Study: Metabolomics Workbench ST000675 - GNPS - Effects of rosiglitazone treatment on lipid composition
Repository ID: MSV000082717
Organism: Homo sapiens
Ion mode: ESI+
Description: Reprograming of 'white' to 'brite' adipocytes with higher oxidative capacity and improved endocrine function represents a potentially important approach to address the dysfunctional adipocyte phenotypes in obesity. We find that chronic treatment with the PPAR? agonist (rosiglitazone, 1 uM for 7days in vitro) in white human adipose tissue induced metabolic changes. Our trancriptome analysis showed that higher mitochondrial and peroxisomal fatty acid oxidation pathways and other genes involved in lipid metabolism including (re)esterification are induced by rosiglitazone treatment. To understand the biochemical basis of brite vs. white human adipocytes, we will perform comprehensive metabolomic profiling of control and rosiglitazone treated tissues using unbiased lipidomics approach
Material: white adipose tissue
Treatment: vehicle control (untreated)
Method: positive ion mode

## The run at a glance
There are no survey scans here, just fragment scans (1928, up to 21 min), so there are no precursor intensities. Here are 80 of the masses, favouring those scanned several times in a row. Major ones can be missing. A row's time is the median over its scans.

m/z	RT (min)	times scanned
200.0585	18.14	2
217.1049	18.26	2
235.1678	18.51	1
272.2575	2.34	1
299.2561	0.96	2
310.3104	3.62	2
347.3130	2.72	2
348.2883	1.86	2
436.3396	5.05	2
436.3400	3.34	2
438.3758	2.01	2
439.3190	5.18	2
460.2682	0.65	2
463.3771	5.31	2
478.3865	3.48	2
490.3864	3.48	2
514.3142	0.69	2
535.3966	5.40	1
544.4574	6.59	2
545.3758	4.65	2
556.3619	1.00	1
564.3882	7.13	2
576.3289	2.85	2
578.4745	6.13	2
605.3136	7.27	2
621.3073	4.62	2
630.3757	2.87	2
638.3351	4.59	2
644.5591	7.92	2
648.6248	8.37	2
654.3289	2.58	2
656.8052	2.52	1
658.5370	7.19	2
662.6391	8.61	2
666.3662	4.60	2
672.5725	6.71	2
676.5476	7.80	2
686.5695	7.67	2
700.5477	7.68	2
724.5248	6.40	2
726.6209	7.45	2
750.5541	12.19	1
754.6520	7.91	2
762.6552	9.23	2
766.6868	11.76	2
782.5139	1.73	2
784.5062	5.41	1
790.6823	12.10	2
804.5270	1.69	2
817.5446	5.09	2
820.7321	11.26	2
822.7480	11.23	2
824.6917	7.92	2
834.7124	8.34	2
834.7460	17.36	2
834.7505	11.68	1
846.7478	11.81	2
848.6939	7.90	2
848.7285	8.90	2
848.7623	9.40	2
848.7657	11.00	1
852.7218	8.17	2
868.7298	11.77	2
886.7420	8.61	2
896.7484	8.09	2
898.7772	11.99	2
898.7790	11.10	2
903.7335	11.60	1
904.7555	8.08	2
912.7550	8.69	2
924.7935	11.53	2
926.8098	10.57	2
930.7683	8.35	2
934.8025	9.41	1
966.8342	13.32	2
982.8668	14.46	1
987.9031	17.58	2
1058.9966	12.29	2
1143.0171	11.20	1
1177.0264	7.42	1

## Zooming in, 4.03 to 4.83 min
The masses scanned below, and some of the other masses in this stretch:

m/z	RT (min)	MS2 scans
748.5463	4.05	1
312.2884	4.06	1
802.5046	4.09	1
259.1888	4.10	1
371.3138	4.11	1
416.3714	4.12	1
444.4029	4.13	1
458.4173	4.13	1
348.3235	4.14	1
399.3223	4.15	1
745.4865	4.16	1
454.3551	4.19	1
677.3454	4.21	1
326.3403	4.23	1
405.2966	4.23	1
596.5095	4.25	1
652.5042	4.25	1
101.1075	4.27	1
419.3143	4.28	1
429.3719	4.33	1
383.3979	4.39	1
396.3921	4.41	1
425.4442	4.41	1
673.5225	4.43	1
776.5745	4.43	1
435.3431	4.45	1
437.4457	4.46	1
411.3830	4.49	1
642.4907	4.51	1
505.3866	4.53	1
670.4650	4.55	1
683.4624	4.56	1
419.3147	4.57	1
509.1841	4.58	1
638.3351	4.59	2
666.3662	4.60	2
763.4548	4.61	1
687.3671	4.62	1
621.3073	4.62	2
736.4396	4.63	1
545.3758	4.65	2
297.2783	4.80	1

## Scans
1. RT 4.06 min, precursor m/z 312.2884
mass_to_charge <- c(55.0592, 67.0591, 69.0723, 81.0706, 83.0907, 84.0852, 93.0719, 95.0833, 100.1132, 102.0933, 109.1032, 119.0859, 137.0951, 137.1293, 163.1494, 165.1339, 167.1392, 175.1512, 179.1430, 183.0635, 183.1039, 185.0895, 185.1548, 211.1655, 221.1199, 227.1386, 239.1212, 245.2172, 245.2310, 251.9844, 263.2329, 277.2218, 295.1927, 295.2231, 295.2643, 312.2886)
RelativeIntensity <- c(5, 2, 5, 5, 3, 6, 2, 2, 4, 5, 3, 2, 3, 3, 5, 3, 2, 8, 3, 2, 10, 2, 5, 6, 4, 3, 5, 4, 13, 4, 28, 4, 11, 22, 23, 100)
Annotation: Ion formula C19H38NO2+; adduct and structure open.

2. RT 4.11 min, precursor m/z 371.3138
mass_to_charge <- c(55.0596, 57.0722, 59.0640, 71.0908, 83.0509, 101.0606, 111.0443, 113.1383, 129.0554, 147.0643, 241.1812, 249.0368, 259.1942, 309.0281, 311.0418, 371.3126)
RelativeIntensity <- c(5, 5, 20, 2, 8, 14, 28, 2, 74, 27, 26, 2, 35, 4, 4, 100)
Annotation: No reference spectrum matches. Formula: undetermined. Low-mass fragments fit 129.0554 C6H9O3+, 101.0606 C5H9O2+.

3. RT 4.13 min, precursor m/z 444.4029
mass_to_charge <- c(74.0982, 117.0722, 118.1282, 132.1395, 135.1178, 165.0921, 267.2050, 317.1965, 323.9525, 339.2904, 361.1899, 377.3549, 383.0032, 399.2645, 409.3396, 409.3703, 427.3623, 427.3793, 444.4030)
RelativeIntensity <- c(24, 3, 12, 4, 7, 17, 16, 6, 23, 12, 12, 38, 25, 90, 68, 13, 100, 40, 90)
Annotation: Tentative composition C26H54NO4+.

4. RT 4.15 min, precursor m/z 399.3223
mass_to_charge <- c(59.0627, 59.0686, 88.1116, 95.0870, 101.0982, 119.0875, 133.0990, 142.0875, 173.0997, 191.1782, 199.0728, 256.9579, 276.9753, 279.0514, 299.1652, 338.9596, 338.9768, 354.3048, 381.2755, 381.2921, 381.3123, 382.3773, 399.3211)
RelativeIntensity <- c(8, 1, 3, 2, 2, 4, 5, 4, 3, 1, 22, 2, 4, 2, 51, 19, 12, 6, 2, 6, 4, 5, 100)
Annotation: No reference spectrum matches. Formula: undetermined. Losses from the precursor: CH3NO to 354.3048. Low-mass fragments fit 142.0875 C7H12NO2+, 88.1116 C5H14N+.

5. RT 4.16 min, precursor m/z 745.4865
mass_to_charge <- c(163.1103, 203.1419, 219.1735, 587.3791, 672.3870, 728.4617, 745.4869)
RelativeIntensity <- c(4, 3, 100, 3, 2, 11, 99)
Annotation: Tentatively CC(C)(C)c1cc(Cn2c(=O)n(Cc3cc(C(C)(C)C)c(O)c(C(C)(C)C)c3)c(=O)n(Cc3cc(C(C)(C)C)c(O)c(C(C)(C)C)c3)c2=O)ccc1O (C44H61N3O6, [M+NH4]+). Estimated probability 0.67. Class: Benzene and substituted derivatives.
Possible structures for C44H61N3O6 [M+NH4]+ (probability): CC(C)(C)c1cc(Cn2c(=O)n(Cc3cc(C(C)(C)C)c(O)c(C(C)(C)C)c3)c(=O)n(Cc3cc(C(C)(C)C)c(O)c(C(C)(C)C)c3)c2=O)ccc1O: 67%; none of these: 33%
Peaks: 745.4869 = precursor; 728.4617 = C44H62N3O6+ loss of NH3

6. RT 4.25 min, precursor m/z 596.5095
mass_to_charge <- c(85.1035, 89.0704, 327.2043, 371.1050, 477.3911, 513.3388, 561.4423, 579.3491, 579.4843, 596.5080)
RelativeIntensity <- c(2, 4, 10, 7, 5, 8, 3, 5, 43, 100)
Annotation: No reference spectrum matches. Formula: undetermined. Losses from the precursor: NH3 to 579.4843. Low-mass fragments fit 89.0704 C3H9N2O+.

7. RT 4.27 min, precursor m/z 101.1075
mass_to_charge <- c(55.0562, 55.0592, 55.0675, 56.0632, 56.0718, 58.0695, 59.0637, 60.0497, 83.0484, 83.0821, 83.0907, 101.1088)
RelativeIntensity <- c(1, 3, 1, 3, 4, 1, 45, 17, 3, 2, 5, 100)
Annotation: Tentative composition C5H13N2+. This spectrum alone may not be enough to confirm it.

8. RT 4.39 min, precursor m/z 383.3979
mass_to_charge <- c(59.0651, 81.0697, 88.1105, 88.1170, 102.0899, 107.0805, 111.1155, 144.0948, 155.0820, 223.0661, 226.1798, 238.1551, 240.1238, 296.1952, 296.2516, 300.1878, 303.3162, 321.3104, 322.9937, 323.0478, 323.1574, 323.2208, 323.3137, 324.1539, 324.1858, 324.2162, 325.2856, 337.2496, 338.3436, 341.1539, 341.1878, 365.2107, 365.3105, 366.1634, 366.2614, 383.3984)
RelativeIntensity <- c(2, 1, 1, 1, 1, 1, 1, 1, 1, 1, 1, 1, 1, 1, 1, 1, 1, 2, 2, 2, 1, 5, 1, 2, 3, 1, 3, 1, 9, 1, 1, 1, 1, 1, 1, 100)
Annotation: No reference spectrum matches. Formula: undetermined. Losses from the precursor: C2H7N to 338.3436. Low-mass fragments fit 81.0697 C6H9+.

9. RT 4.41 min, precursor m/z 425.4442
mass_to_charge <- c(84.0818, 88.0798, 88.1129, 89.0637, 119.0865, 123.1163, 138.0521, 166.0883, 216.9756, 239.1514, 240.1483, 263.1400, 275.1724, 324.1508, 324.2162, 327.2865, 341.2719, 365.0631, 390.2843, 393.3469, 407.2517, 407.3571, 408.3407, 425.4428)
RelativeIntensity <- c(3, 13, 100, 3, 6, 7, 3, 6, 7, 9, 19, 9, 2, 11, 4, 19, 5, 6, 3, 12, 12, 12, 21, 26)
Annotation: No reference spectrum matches. Formula: undetermined. Low-mass fragments fit 123.1163 C9H15+, 119.0865 C9H11+, 88.1129 C5H14N+.

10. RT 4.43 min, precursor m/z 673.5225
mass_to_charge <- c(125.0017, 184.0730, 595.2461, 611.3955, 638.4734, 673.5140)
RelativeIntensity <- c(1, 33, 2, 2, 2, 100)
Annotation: Lipid: SM 32:2;O2 (C37H73N2O6P, [M+H]+).
Peaks: 184.0730 = C5H15NO4P+

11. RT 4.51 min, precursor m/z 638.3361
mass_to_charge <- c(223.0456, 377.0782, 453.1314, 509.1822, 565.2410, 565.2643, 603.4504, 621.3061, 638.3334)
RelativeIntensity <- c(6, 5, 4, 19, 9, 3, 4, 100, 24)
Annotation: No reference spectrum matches. Formula candidates: C35H48N3O8+, score 0.10.

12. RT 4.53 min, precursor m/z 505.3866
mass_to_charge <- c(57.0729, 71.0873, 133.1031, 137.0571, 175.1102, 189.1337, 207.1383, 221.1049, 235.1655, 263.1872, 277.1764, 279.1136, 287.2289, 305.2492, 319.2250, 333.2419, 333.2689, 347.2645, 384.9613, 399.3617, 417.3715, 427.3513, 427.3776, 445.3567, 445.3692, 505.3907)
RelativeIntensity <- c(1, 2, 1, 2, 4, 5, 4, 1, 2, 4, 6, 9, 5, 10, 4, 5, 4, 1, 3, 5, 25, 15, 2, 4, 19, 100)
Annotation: Tentative composition C31H53O5+. Estimated probability 0.79.
Peaks: 505.3907 = precursor; 445.3692 = C29H49O3+ loss of C2H4O2; 417.3715 = C28H49O2+ loss of C3H4O3; 399.3617 = C28H47O+ loss of C3H6O4; 333.2419 = C21H33O3+ loss of C10H20O2; 319.2250 = C20H31O3+ loss of C11H22O2; 305.2492 = C20H33O2+; 263.1872 = C13H27O5+; 207.1383 = C13H19O2+

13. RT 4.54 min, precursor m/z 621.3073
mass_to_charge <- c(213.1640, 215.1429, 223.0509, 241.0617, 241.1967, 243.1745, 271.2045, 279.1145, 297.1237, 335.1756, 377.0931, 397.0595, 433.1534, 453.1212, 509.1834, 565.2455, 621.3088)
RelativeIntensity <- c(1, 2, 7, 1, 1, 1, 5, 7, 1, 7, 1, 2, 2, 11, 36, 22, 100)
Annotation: Likely formula C33H50O7P2 ([M+H]+, ion C33H51O7P2+). Estimated probability 0.94. Class: Benzene and substituted derivatives.
Peaks: 621.3088 = precursor; 565.2455 = C29H43O7P2+ loss of C4H8; 509.1834 = C25H35O7P2+ loss of C8H16; 453.1212 = C21H27O7P2+ loss of C12H24; 433.1534 = C19H31O7P2+ loss of C14H20; 397.0595 = C17H19O7P2+; 279.1145 = C15H20O3P+; 271.2045 = C19H27O+; 215.1429 = C15H19O+

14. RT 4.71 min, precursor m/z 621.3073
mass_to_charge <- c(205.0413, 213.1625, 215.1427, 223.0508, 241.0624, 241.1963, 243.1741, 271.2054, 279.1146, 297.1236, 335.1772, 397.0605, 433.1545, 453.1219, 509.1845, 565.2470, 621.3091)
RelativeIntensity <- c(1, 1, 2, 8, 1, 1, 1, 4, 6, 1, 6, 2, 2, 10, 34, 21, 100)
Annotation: Likely formula C33H50O7P2 ([M+H]+, ion C33H51O7P2+). Estimated probability 0.94. Class: Benzene and substituted derivatives.
Peaks: 621.3091 = precursor; 565.2470 = C29H43O7P2+ loss of C4H8; 509.1845 = C25H35O7P2+ loss of C8H16; 453.1219 = C21H27O7P2+ loss of C12H24; 433.1545 = C19H31O7P2+ loss of C14H20; 397.0605 = C17H19O7P2+; 279.1146 = C15H20O3P+; 271.2054 = C19H27O+; 215.1427 = C15H19O+

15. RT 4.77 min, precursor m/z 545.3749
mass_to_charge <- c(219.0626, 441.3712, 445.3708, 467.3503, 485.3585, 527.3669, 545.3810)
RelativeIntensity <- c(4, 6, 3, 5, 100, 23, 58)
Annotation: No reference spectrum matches. Formula candidates: C28H53N2O8+, score 0.66. If right, neutral C28H52N2O8, [M+H]+. If C28H53N2O8+: peaks explained: 527.3669 C28H51N2O7+, 485.3585 C26H49N2O6+, 467.3503 C26H47N2O5+, 441.3712 C25H49N2O4+. Losses from the precursor: H2O to 527.3669, C2H4O2 to 485.3585.

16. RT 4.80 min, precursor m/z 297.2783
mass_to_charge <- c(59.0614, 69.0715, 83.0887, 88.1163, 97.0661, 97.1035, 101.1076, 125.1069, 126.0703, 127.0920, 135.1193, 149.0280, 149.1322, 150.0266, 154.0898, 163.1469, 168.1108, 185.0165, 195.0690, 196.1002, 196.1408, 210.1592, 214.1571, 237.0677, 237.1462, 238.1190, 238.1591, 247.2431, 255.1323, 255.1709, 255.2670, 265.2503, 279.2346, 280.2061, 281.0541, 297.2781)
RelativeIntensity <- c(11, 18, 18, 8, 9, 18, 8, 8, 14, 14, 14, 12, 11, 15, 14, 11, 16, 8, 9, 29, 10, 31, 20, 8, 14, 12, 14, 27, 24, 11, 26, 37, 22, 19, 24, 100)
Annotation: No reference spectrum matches. Formula: undetermined. Low-mass fragments fit 59.0614 C2H7N2+.

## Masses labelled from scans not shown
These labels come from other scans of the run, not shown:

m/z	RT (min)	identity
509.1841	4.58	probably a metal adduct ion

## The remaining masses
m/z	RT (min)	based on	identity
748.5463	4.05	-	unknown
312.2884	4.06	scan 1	probably C19H38NO2+
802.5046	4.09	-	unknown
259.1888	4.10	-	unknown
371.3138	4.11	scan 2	unknown
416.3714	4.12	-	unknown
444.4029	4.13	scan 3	tentatively C26H54NO4+
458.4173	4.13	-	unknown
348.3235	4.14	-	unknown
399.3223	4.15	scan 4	unknown
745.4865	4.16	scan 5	tentatively CC(C)(C)c1cc(Cn2c(=O)n(Cc3cc(C(C)(C)C)c(O)c(C(C)(C)C)c3)c(=O)n(Cc3cc(C(C)(C)C)c(O)c(C(C)(C)C)c3)c2=O)ccc1O, C44H61N3O6 [M+NH4]+, usually a lab contaminant
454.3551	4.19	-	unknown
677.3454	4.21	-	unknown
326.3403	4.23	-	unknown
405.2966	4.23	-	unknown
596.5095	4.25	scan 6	unknown
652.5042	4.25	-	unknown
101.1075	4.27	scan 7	tentatively C5H13N2+
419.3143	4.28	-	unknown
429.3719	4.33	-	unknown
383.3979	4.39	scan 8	unknown
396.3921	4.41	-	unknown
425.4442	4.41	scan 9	unknown
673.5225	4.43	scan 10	SM 32:2;O2, C37H73N2O6P [M+H]+
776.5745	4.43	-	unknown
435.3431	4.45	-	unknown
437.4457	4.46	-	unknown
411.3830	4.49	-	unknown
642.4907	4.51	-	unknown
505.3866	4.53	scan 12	tentatively C31H53O5+
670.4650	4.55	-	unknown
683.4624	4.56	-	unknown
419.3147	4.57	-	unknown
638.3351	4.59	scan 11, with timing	probably [M+NH4]+ of the molecule that gives 621.3073 (C33H50O7P2)
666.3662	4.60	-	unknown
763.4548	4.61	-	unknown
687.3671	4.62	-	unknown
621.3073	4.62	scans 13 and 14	probably C33H50O7P2 [M+H]+
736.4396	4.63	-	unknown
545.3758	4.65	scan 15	unknown
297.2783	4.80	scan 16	unknown

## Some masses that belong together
- At 4.62 min, 2 masses probably come from one molecule, C33H50O7P2: 621.3073 [M+H]+ and 638.3351 [M+NH4]+.